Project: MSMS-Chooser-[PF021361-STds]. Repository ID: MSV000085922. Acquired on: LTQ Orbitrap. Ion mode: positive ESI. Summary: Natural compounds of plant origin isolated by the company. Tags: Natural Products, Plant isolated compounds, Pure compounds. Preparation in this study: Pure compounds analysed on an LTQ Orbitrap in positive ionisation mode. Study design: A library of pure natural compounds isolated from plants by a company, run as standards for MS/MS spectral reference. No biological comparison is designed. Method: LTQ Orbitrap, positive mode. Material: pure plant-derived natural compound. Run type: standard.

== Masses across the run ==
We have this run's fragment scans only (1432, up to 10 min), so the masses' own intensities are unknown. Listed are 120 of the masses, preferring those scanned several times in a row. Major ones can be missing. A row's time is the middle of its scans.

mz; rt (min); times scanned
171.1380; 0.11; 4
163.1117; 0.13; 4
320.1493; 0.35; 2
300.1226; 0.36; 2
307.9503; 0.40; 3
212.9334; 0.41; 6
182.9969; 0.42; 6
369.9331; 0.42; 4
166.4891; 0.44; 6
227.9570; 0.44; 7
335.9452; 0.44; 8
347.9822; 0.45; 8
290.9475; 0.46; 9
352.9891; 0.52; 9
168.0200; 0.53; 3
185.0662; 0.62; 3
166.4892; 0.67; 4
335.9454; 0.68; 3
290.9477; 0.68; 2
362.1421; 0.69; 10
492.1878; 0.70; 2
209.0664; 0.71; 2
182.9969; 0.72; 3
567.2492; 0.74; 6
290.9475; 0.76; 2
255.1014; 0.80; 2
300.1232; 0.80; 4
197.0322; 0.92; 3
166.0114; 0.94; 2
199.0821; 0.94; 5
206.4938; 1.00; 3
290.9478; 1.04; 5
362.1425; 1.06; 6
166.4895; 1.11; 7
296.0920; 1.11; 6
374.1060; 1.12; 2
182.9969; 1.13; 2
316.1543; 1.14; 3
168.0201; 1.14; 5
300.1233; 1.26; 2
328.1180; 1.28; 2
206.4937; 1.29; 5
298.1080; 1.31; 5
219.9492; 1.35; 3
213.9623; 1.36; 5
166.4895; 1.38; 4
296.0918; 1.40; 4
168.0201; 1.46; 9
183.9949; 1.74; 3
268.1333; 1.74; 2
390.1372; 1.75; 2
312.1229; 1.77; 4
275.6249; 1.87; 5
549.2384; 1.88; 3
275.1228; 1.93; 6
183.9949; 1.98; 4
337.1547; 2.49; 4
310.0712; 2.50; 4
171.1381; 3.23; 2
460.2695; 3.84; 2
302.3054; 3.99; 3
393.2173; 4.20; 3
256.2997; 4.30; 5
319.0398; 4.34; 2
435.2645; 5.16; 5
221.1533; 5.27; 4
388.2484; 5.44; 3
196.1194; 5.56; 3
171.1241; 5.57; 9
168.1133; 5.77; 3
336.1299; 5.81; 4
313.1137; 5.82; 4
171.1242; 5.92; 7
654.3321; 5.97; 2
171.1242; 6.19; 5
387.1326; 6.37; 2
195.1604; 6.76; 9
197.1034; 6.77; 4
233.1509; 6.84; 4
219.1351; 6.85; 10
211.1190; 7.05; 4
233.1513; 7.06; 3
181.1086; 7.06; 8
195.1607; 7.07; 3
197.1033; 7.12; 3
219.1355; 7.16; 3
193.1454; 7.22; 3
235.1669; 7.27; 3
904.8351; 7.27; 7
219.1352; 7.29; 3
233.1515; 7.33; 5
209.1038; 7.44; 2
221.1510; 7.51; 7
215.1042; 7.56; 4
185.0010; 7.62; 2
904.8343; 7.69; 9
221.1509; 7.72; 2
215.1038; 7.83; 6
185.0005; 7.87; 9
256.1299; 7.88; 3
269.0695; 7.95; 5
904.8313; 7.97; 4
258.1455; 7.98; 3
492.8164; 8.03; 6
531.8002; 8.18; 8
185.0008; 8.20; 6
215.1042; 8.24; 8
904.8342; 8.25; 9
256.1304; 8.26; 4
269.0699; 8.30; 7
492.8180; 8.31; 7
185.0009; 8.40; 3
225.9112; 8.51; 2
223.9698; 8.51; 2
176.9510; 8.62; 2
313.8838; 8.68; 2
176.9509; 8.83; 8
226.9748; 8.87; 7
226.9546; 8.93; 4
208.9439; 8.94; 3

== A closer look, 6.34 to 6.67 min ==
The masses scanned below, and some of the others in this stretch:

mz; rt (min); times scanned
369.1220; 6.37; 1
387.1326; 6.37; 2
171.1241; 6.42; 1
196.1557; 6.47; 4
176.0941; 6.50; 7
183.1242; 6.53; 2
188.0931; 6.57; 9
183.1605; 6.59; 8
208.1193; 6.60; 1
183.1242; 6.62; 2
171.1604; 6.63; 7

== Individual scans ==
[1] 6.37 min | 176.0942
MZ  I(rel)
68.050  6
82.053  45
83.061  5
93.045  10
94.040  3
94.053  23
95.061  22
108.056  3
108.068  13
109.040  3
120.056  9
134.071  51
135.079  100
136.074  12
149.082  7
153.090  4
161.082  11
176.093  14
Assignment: Ion formula C8H10N5+; adduct and structure open. Confidence 0.99.
Assigned peaks:
  68.050 C4H6N+ (C4H4N4 lost)
  83.061 C4H7N2+ (C4H3N3 lost)
  93.045 C5H5N2+ (C3H5N3 lost)
  95.061 C5H7N2+ (C3H3N3 lost)
  120.056 C6H6N3+ (C2H4N2 lost)
  134.071 C7H8N3+ (CH2N2 lost)
  149.082 C7H9N4+ (HCN lost)
  176.093 precursor

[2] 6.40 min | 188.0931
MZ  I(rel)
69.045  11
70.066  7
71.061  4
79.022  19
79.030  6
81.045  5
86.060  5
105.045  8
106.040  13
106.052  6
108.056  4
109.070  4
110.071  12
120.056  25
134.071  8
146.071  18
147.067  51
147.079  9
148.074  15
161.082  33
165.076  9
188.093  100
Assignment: Ion formula C9H10N5+; adduct and structure open. Confidence 0.99.
Assigned peaks:
  69.045 C3H5N2+ (C6H5N3 lost)
  71.061 C3H7N2+ (C6H3N3 lost)
  79.030 C4H3N2+ (C5H7N3 lost)
  81.045 C4H5N2+ (C5H5N3 lost)
  105.045 C6H5N2+ (C3H5N3 lost)
  106.040 C5H4N3+ (C4H6N2 lost)
  108.056 C5H6N3+ (C4H4N2 lost)
  110.071 C5H8N3+ (C4H2N2 lost)
  120.056 C6H6N3+ (C3H4N2 lost)
  134.071 C7H8N3+ (C2H2N2 lost)
  146.071 C8H8N3+ (CH2N2 lost)
  147.067 C7H7N4+ (C2H3N lost)
  161.082 C8H9N4+ (HCN lost)
  188.093 precursor

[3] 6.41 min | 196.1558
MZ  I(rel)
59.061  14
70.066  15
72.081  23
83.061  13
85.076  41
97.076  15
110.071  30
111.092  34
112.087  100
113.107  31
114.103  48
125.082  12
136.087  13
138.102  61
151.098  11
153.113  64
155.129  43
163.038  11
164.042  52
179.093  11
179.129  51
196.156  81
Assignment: Ion formula C9H18N5+; adduct and structure open. Confidence 1.00.
Assigned peaks:
  59.061 C2H7N2+ (C7H11N3 lost)
  70.066 C4H8N+ (C5H10N4 lost)
  72.081 C4H10N+ (C5H8N4 lost)
  83.061 C4H7N2+ (C5H11N3 lost)
  85.076 C4H9N2+ (C5H9N3 lost)
  97.076 C5H9N2+ (C4H9N3 lost)
  110.071 C5H8N3+ (C4H10N2 lost)
  111.092 C6H11N2+ (C3H7N3 lost)
  112.087 C5H10N3+ (C4H8N2 lost)
  113.107 C6H13N2+ (C3H5N3 lost)
  114.103 C5H12N3+ (C4H6N2 lost)
  125.082 C5H9N4+ (C4H9N lost)
  136.087 C7H10N3+ (C2H8N2 lost)
  138.102 C7H12N3+ (C2H6N2 lost)
  151.098 C7H11N4+ (C2H7N lost)
  153.113 C7H13N4+ (C2H5N lost)
  155.129 C7H15N4+ (C2H3N lost)
  179.129 C9H15N4+ (NH3 lost)
  196.156 precursor

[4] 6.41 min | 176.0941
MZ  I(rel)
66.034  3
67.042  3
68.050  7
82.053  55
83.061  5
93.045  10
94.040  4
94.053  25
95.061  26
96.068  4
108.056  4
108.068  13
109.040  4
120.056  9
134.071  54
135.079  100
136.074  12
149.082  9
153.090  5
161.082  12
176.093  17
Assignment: Ion formula C8H10N5+; adduct and structure open. Confidence 0.99.
Assigned peaks:
  68.050 C4H6N+ (C4H4N4 lost)
  83.061 C4H7N2+ (C4H3N3 lost)
  93.045 C5H5N2+ (C3H5N3 lost)
  94.040 C4H4N3+ (C4H6N2 lost)
  95.061 C5H7N2+ (C3H3N3 lost)
  108.056 C5H6N3+ (C3H4N2 lost)
  120.056 C6H6N3+ (C2H4N2 lost)
  134.071 C7H8N3+ (CH2N2 lost)
  149.082 C7H9N4+ (HCN lost)
  176.093 precursor

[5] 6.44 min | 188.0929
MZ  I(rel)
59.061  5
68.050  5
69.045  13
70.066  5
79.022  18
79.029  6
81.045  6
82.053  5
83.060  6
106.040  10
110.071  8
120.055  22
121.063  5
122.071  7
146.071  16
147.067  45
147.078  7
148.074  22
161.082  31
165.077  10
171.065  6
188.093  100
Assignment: Ion formula C9H10N5+; adduct and structure open. Confidence 0.98.
Assigned peaks:
  68.050 C4H6N+ (C5H4N4 lost)
  69.045 C3H5N2+ (C6H5N3 lost)
  79.029 C4H3N2+ (C5H7N3 lost)
  81.045 C4H5N2+ (C5H5N3 lost)
  83.060 C4H7N2+ (C5H3N3 lost)
  106.040 C5H4N3+ (C4H6N2 lost)
  110.071 C5H8N3+ (C4H2N2 lost)
  120.055 C6H6N3+ (C3H4N2 lost)
  122.071 C6H8N3+ (C3H2N2 lost)
  146.071 C8H8N3+ (CH2N2 lost)
  147.067 C7H7N4+ (C2H3N lost)
  161.082 C8H9N4+ (HCN lost)
  171.065 C9H7N4+ (NH3 lost)
  188.093 precursor

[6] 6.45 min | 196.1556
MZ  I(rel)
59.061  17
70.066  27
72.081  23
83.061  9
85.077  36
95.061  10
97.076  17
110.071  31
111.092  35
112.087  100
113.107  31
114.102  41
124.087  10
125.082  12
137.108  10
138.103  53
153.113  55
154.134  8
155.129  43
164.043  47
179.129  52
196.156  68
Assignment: Ion formula C9H18N5+; adduct and structure open. Confidence 1.00.
Assigned peaks:
  59.061 C2H7N2+ (C7H11N3 lost)
  70.066 C4H8N+ (C5H10N4 lost)
  72.081 C4H10N+ (C5H8N4 lost)
  83.061 C4H7N2+ (C5H11N3 lost)
  85.077 C4H9N2+ (C5H9N3 lost)
  95.061 C5H7N2+ (C4H11N3 lost)
  97.076 C5H9N2+ (C4H9N3 lost)
  110.071 C5H8N3+ (C4H10N2 lost)
  111.092 C6H11N2+ (C3H7N3 lost)
  112.087 C5H10N3+ (C4H8N2 lost)
  113.107 C6H13N2+ (C3H5N3 lost)
  114.102 C5H12N3+ (C4H6N2 lost)
  124.087 C6H10N3+ (C3H8N2 lost)
  125.082 C5H9N4+ (C4H9N lost)
  137.108 C8H13N2+ (CH5N3 lost)
  138.103 C7H12N3+ (C2H6N2 lost)
  153.113 C7H13N4+ (C2H5N lost)
  154.134 C8H16N3+ (CH2N2 lost)
  155.129 C7H15N4+ (C2H3N lost)
  179.129 C9H15N4+ (NH3 lost)
  196.156 precursor

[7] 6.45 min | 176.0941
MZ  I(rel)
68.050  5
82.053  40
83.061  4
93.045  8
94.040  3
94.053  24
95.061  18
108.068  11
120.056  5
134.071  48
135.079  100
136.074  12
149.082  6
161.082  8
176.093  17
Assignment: Ion formula C8H10N5+; adduct and structure open. Confidence 0.99.
Assigned peaks:
  68.050 C4H6N+ (C4H4N4 lost)
  83.061 C4H7N2+ (C4H3N3 lost)
  93.045 C5H5N2+ (C3H5N3 lost)
  95.061 C5H7N2+ (C3H3N3 lost)
  120.056 C6H6N3+ (C2H4N2 lost)
  134.071 C7H8N3+ (CH2N2 lost)
  149.082 C7H9N4+ (HCN lost)
  176.093 precursor

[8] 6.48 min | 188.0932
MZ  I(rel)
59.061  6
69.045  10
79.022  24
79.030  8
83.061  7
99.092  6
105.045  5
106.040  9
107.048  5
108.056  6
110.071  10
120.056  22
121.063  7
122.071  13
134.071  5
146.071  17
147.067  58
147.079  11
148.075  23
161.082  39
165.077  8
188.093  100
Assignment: Ion formula C9H10N5+; adduct and structure open. Confidence 0.98.
Assigned peaks:
  69.045 C3H5N2+ (C6H5N3 lost)
  79.030 C4H3N2+ (C5H7N3 lost)
  83.061 C4H7N2+ (C5H3N3 lost)
  105.045 C6H5N2+ (C3H5N3 lost)
  106.040 C5H4N3+ (C4H6N2 lost)
  108.056 C5H6N3+ (C4H4N2 lost)
  110.071 C5H8N3+ (C4H2N2 lost)
  120.056 C6H6N3+ (C3H4N2 lost)
  122.071 C6H8N3+ (C3H2N2 lost)
  134.071 C7H8N3+ (C2H2N2 lost)
  146.071 C8H8N3+ (CH2N2 lost)
  147.067 C7H7N4+ (C2H3N lost)
  161.082 C8H9N4+ (HCN lost)
  188.093 precursor

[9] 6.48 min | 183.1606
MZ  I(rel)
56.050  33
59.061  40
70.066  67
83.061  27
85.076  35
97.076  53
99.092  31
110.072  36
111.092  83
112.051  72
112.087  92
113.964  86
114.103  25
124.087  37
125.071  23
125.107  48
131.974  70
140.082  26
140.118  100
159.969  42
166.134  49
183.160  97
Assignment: Ion C9H19N4+, likely [M+H]+ of C9H18N4; structure open. Confidence 0.92.
Assigned peaks:
  56.050 C3H6N+ (C6H13N3 lost)
  59.061 C2H7N2+ (C7H12N2 lost)
  70.066 C4H8N+ (C5H11N3 lost)
  83.061 C4H7N2+ (C5H12N2 lost)
  85.076 C4H9N2+ (C5H10N2 lost)
  97.076 C5H9N2+ (C4H10N2 lost)
  99.092 C5H11N2+ (C4H8N2 lost)
  110.072 C5H8N3+ (C4H11N lost)
  111.092 C6H11N2+ (C3H8N2 lost)
  112.087 C5H10N3+ (C4H9N lost)
  114.103 C5H12N3+ (C4H7N lost)
  124.087 C6H10N3+ (C3H9N lost)
  125.107 C7H13N2+ (C2H6N2 lost)
  140.118 C7H14N3+ (C2H5N lost)
  166.134 C9H16N3+ (NH3 lost)
  183.160 precursor
Candidates for C9H18N4 [M+H]+, with the chance of each:
  2,6,10,13-tetrazatricyclo[7.3.1.05,13]tridecane, C1CC2NCCC3NCCC(N1)N32: 9%
  CN=NC1=CN(CCCN)CCC1: 3%
  other: 88%

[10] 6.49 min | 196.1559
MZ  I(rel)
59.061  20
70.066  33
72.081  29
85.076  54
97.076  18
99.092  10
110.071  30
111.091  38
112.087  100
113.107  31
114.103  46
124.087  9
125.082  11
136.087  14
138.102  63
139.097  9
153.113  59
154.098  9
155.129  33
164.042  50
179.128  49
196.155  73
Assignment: Ion formula C9H18N5+; adduct and structure open. Confidence 1.00.
Assigned peaks:
  59.061 C2H7N2+ (C7H11N3 lost)
  70.066 C4H8N+ (C5H10N4 lost)
  72.081 C4H10N+ (C5H8N4 lost)
  85.076 C4H9N2+ (C5H9N3 lost)
  97.076 C5H9N2+ (C4H9N3 lost)
  99.092 C5H11N2+ (C4H7N3 lost)
  110.071 C5H8N3+ (C4H10N2 lost)
  111.091 C6H11N2+ (C3H7N3 lost)
  112.087 C5H10N3+ (C4H8N2 lost)
  113.107 C6H13N2+ (C3H5N3 lost)
  114.103 C5H12N3+ (C4H6N2 lost)
  124.087 C6H10N3+ (C3H8N2 lost)
  125.082 C5H9N4+ (C4H9N lost)
  136.087 C7H10N3+ (C2H8N2 lost)
  138.102 C7H12N3+ (C2H6N2 lost)
  139.097 C6H11N4+ (C3H7N lost)
  153.113 C7H13N4+ (C2H5N lost)
  155.129 C7H15N4+ (C2H3N lost)
  179.128 C9H15N4+ (NH3 lost)
  196.155 precursor

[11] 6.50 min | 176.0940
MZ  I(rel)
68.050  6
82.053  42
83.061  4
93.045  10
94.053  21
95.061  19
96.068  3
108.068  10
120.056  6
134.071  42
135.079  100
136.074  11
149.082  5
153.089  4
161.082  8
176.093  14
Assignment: Ion formula C8H10N5+; adduct and structure open. Confidence 0.99.
Assigned peaks:
  68.050 C4H6N+ (C4H4N4 lost)
  83.061 C4H7N2+ (C4H3N3 lost)
  93.045 C5H5N2+ (C3H5N3 lost)
  95.061 C5H7N2+ (C3H3N3 lost)
  120.056 C6H6N3+ (C2H4N2 lost)
  134.071 C7H8N3+ (CH2N2 lost)
  149.082 C7H9N4+ (HCN lost)
  176.093 precursor

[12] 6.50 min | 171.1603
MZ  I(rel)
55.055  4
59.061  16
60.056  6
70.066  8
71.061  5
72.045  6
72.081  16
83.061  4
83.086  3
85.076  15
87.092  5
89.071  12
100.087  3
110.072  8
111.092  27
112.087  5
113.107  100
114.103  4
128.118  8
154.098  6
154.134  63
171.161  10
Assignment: Ion C8H19N4+, likely [M+H]+ of C8H18N4; structure open. Confidence 0.84.
Assigned peaks:
  55.055 C4H7+ (C4H12N4 lost)
  59.061 C2H7N2+ (C6H12N2 lost)
  70.066 C4H8N+ (C4H11N3 lost)
  71.061 C3H7N2+ (C5H12N2 lost)
  72.081 C4H10N+ (C4H9N3 lost)
  85.076 C4H9N2+ (C4H10N2 lost)
  87.092 C4H11N2+ (C4H8N2 lost)
  111.092 C6H11N2+ (C2H8N2 lost)
  112.087 C5H10N3+ (C3H9N lost)
  113.107 C6H13N2+ (C2H6N2 lost)
  114.103 C5H12N3+ (C3H7N lost)
  128.118 C6H14N3+ (C2H5N lost)
  154.134 C8H16N3+ (NH3 lost)
  171.161 precursor

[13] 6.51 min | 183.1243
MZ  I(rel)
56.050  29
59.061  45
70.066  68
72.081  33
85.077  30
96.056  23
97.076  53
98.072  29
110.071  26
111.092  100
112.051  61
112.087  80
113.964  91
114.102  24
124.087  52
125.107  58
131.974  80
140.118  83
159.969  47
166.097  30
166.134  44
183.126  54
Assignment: Ion formula probably C8H15N4O+. Confidence 0.70.
Assigned peaks:
  56.050 C3H6N+ (C5H9N3O lost)
  59.061 C2H7N2+ (C6H8N2O lost)
  70.066 C4H8N+ (C4H7N3O lost)
  72.081 C4H10N+ (C4H5N3O lost)
  85.077 C4H9N2+ (C4H6N2O lost)
  96.056 C4H6N3+ (C4H9NO lost)
  97.076 C5H9N2+ (C3H6N2O lost)
  98.072 C4H8N3+ (C4H7NO lost)
  110.071 C5H8N3+ (C3H7NO lost)
  111.092 C6H11N2+ (C2H4N2O lost)
  112.051 C4H6N3O+ (C4H9N lost)
  112.087 C5H10N3+ (C3H5NO lost)
  114.102 C5H12N3+ (C3H3NO lost)
  124.087 C6H10N3+ (C2H5NO lost)
  125.107 C7H13N2+ (CH2N2O lost)
  140.118 C7H14N3+ (HNCO lost)
  166.097 C8H12N3O+ (NH3 lost)
  183.126 precursor

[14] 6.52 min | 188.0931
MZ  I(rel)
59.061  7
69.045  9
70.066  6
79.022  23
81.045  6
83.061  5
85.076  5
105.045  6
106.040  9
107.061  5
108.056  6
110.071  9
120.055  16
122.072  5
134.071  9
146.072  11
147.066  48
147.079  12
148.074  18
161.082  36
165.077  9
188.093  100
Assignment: Ion formula C9H10N5+; adduct and structure open. This scan alone may not settle the call. Confidence 0.97.
Assigned peaks:
  69.045 C3H5N2+ (C6H5N3 lost)
  81.045 C4H5N2+ (C5H5N3 lost)
  83.061 C4H7N2+ (C5H3N3 lost)
  105.045 C6H5N2+ (C3H5N3 lost)
  106.040 C5H4N3+ (C4H6N2 lost)
  107.061 C6H7N2+ (C3H3N3 lost)
  108.056 C5H6N3+ (C4H4N2 lost)
  110.071 C5H8N3+ (C4H2N2 lost)
  120.055 C6H6N3+ (C3H4N2 lost)
  122.072 C6H8N3+ (C3H2N2 lost)
  134.071 C7H8N3+ (C2H2N2 lost)
  146.072 C8H8N3+ (CH2N2 lost)
  147.066 C7H7N4+ (C2H3N lost)
  161.082 C8H9N4+ (HCN lost)
  188.093 precursor

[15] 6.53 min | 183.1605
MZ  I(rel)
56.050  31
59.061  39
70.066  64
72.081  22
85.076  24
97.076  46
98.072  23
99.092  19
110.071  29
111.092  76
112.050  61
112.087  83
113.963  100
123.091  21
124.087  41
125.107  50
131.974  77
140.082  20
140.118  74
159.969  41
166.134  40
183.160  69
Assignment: Ion C9H19N4+, likely [M+H]+ of C9H18N4; structure open. Confidence 0.92.
Assigned peaks:
  56.050 C3H6N+ (C6H13N3 lost)
  59.061 C2H7N2+ (C7H12N2 lost)
  70.066 C4H8N+ (C5H11N3 lost)
  72.081 C4H10N+ (C5H9N3 lost)
  85.076 C4H9N2+ (C5H10N2 lost)
  97.076 C5H9N2+ (C4H10N2 lost)
  98.072 C4H8N3+ (C5H11N lost)
  99.092 C5H11N2+ (C4H8N2 lost)
  110.071 C5H8N3+ (C4H11N lost)
  111.092 C6H11N2+ (C3H8N2 lost)
  112.087 C5H10N3+ (C4H9N lost)
  123.091 C7H11N2+ (C2H8N2 lost)
  124.087 C6H10N3+ (C3H9N lost)
  125.107 C7H13N2+ (C2H6N2 lost)
  140.118 C7H14N3+ (C2H5N lost)
  166.134 C9H16N3+ (NH3 lost)
  183.160 precursor
Candidates for C9H18N4 [M+H]+, with the chance of each:
  2,6,10,13-tetrazatricyclo[7.3.1.05,13]tridecane, C1CC2NCCC3NCCC(N1)N32: 9%
  CN=NC1=CN(CCCN)CCC1: 3%
  other: 88%

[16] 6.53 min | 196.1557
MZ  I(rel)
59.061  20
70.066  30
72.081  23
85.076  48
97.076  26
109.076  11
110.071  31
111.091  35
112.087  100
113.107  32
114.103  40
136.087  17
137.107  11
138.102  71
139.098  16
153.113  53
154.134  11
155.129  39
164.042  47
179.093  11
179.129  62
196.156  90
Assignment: Ion formula C9H18N5+; adduct and structure open. Confidence 0.98.
Assigned peaks:
  59.061 C2H7N2+ (C7H11N3 lost)
  70.066 C4H8N+ (C5H10N4 lost)
  72.081 C4H10N+ (C5H8N4 lost)
  85.076 C4H9N2+ (C5H9N3 lost)
  97.076 C5H9N2+ (C4H9N3 lost)
  109.076 C6H9N2+ (C3H9N3 lost)
  110.071 C5H8N3+ (C4H10N2 lost)
  111.091 C6H11N2+ (C3H7N3 lost)
  112.087 C5H10N3+ (C4H8N2 lost)
  113.107 C6H13N2+ (C3H5N3 lost)
  114.103 C5H12N3+ (C4H6N2 lost)
  136.087 C7H10N3+ (C2H8N2 lost)
  137.107 C8H13N2+ (CH5N3 lost)
  138.102 C7H12N3+ (C2H6N2 lost)
  139.098 C6H11N4+ (C3H7N lost)
  153.113 C7H13N4+ (C2H5N lost)
  154.134 C8H16N3+ (CH2N2 lost)
  155.129 C7H15N4+ (C2H3N lost)
  179.129 C9H15N4+ (NH3 lost)
  196.156 precursor

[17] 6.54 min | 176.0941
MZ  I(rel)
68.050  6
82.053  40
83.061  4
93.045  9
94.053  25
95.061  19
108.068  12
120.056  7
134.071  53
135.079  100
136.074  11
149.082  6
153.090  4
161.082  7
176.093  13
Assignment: Ion formula C8H10N5+; adduct and structure open. Confidence 0.99.
Assigned peaks:
  68.050 C4H6N+ (C4H4N4 lost)
  83.061 C4H7N2+ (C4H3N3 lost)
  93.045 C5H5N2+ (C3H5N3 lost)
  95.061 C5H7N2+ (C3H3N3 lost)
  120.056 C6H6N3+ (C2H4N2 lost)
  134.071 C7H8N3+ (CH2N2 lost)
  149.082 C7H9N4+ (HCN lost)
  176.093 precursor

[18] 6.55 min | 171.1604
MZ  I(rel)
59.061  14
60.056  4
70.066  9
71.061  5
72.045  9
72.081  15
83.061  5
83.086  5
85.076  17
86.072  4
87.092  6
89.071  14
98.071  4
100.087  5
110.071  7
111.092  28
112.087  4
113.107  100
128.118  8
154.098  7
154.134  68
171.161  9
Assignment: Ion C8H19N4+, likely [M+H]+ of C8H18N4; structure open. Confidence 0.84.
Assigned peaks:
  59.061 C2H7N2+ (C6H12N2 lost)
  70.066 C4H8N+ (C4H11N3 lost)
  71.061 C3H7N2+ (C5H12N2 lost)
  72.081 C4H10N+ (C4H9N3 lost)
  83.061 C4H7N2+ (C4H12N2 lost)
  83.086 C6H11+ (C2H8N4 lost)
  85.076 C4H9N2+ (C4H10N2 lost)
  87.092 C4H11N2+ (C4H8N2 lost)
  100.087 C4H10N3+ (C4H9N lost)
  111.092 C6H11N2+ (C2H8N2 lost)
  112.087 C5H10N3+ (C3H9N lost)
  113.107 C6H13N2+ (C2H6N2 lost)
  128.118 C6H14N3+ (C2H5N lost)
  154.134 C8H16N3+ (NH3 lost)
  171.161 precursor

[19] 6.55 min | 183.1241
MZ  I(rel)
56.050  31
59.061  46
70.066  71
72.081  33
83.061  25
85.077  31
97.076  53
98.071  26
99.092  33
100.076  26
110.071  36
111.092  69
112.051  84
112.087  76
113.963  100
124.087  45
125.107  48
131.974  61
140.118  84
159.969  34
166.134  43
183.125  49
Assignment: Ion formula probably C8H15N4O+. Confidence 0.70.
Assigned peaks:
  56.050 C3H6N+ (C5H9N3O lost)
  59.061 C2H7N2+ (C6H8N2O lost)
  70.066 C4H8N+ (C4H7N3O lost)
  72.081 C4H10N+ (C4H5N3O lost)
  83.061 C4H7N2+ (C4H8N2O lost)
  85.077 C4H9N2+ (C4H6N2O lost)
  97.076 C5H9N2+ (C3H6N2O lost)
  98.071 C4H8N3+ (C4H7NO lost)
  99.092 C5H11N2+ (C3H4N2O lost)
  100.076 C5H10NO+ (C3H5N3 lost)
  110.071 C5H8N3+ (C3H7NO lost)
  111.092 C6H11N2+ (C2H4N2O lost)
  112.051 C4H6N3O+ (C4H9N lost)
  112.087 C5H10N3+ (C3H5NO lost)
  124.087 C6H10N3+ (C2H5NO lost)
  125.107 C7H13N2+ (CH2N2O lost)
  140.118 C7H14N3+ (HNCO lost)
  183.125 precursor

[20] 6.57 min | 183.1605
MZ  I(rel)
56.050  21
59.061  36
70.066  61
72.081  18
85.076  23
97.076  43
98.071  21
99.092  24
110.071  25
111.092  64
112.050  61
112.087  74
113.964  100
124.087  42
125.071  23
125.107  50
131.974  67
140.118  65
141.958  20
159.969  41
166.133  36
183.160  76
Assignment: Ion C9H19N4+, likely [M+H]+ of C9H18N4; structure open. Confidence 0.92.
Assigned peaks:
  56.050 C3H6N+ (C6H13N3 lost)
  59.061 C2H7N2+ (C7H12N2 lost)
  70.066 C4H8N+ (C5H11N3 lost)
  72.081 C4H10N+ (C5H9N3 lost)
  85.076 C4H9N2+ (C5H10N2 lost)
  97.076 C5H9N2+ (C4H10N2 lost)
  98.071 C4H8N3+ (C5H11N lost)
  99.092 C5H11N2+ (C4H8N2 lost)
  110.071 C5H8N3+ (C4H11N lost)
  111.092 C6H11N2+ (C3H8N2 lost)
  112.087 C5H10N3+ (C4H9N lost)
  124.087 C6H10N3+ (C3H9N lost)
  125.107 C7H13N2+ (C2H6N2 lost)
  140.118 C7H14N3+ (C2H5N lost)
  166.133 C9H16N3+ (NH3 lost)
  183.160 precursor
Candidates for C9H18N4 [M+H]+, with the chance of each:
  2,6,10,13-tetrazatricyclo[7.3.1.05,13]tridecane, C1CC2NCCC3NCCC(N1)N32: 9%
  CN=NC1=CN(CCCN)CCC1: 3%
  other: 88%

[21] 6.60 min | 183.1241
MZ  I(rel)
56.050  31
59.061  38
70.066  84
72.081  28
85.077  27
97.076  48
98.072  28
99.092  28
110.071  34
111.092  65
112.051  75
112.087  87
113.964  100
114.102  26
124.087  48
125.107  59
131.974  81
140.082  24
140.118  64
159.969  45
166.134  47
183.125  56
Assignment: Ion formula probably C8H15N4O+. Confidence 0.70.
Assigned peaks:
  56.050 C3H6N+ (C5H9N3O lost)
  59.061 C2H7N2+ (C6H8N2O lost)
  70.066 C4H8N+ (C4H7N3O lost)
  72.081 C4H10N+ (C4H5N3O lost)
  85.077 C4H9N2+ (C4H6N2O lost)
  97.076 C5H9N2+ (C3H6N2O lost)
  98.072 C4H8N3+ (C4H7NO lost)
  99.092 C5H11N2+ (C3H4N2O lost)
  110.071 C5H8N3+ (C3H7NO lost)
  111.092 C6H11N2+ (C2H4N2O lost)
  112.051 C4H6N3O+ (C4H9N lost)
  112.087 C5H10N3+ (C3H5NO lost)
  114.102 C5H12N3+ (C3H3NO lost)
  124.087 C6H10N3+ (C2H5NO lost)
  125.107 C7H13N2+ (CH2N2O lost)
  140.082 C6H10N3O+ (C2H5N lost)
  140.118 C7H14N3+ (HNCO lost)
  183.125 precursor

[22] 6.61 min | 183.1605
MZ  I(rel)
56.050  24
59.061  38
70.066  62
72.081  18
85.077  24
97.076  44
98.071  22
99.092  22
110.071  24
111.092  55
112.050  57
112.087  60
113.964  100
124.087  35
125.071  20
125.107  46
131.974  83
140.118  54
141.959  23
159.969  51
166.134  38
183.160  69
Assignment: Ion C9H19N4+, likely [M+H]+ of C9H18N4; structure open. Confidence 0.92.
Assigned peaks:
  56.050 C3H6N+ (C6H13N3 lost)
  59.061 C2H7N2+ (C7H12N2 lost)
  70.066 C4H8N+ (C5H11N3 lost)
  72.081 C4H10N+ (C5H9N3 lost)
  85.077 C4H9N2+ (C5H10N2 lost)
  97.076 C5H9N2+ (C4H10N2 lost)
  98.071 C4H8N3+ (C5H11N lost)
  99.092 C5H11N2+ (C4H8N2 lost)
  110.071 C5H8N3+ (C4H11N lost)
  111.092 C6H11N2+ (C3H8N2 lost)
  112.087 C5H10N3+ (C4H9N lost)
  124.087 C6H10N3+ (C3H9N lost)
  125.107 C7H13N2+ (C2H6N2 lost)
  140.118 C7H14N3+ (C2H5N lost)
  166.134 C9H16N3+ (NH3 lost)
  183.160 precursor
Candidates for C9H18N4 [M+H]+, with the chance of each:
  2,6,10,13-tetrazatricyclo[7.3.1.05,13]tridecane, C1CC2NCCC3NCCC(N1)N32: 9%
  CN=NC1=CN(CCCN)CCC1: 3%
  other: 88%

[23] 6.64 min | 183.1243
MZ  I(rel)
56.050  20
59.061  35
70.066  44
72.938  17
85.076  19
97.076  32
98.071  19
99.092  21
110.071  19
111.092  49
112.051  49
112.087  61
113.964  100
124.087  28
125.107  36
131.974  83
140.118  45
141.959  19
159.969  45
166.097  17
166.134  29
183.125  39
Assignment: Ion C8H15N4O+, likely [M+H]+ of C8H14N4O; structure open. Confidence 0.83.
Assigned peaks:
  56.050 C3H6N+ (C5H9N3O lost)
  59.061 C2H7N2+ (C6H8N2O lost)
  70.066 C4H8N+ (C4H7N3O lost)
  85.076 C4H9N2+ (C4H6N2O lost)
  97.076 C5H9N2+ (C3H6N2O lost)
  98.071 C4H8N3+ (C4H7NO lost)
  99.092 C5H11N2+ (C3H4N2O lost)
  110.071 C5H8N3+ (C3H7NO lost)
  111.092 C6H11N2+ (C2H4N2O lost)
  112.051 C4H6N3O+ (C4H9N lost)
  112.087 C5H10N3+ (C3H5NO lost)
  124.087 C6H10N3+ (C2H5NO lost)
  125.107 C7H13N2+ (CH2N2O lost)
  140.118 C7H14N3+ (HNCO lost)
  166.097 C8H12N3O+ (NH3 lost)
  183.125 precursor

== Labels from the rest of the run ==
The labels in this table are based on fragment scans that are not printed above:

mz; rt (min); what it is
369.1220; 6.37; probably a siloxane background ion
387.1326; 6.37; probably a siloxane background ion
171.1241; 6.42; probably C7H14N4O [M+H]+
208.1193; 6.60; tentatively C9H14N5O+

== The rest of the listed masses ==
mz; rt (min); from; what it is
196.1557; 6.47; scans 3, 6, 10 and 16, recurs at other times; C9H18N5+ (perhaps background, or a peak's tail)
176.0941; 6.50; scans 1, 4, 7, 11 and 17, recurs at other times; C8H10N5+ (perhaps background, or a peak's tail)
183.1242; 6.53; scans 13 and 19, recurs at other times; tentatively C8H15N4O+ (perhaps background, or a peak's tail)
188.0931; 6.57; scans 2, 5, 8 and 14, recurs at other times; C9H10N5+ (perhaps background, or a peak's tail)
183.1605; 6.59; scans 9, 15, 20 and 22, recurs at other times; probably C9H18N4 [M+H]+ (perhaps background, or a peak's tail)
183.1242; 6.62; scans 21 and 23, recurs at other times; probably C8H14N4O [M+H]+ (perhaps background, or a peak's tail)
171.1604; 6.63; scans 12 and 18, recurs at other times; probably C8H18N4 [M+H]+ (perhaps background, or a peak's tail)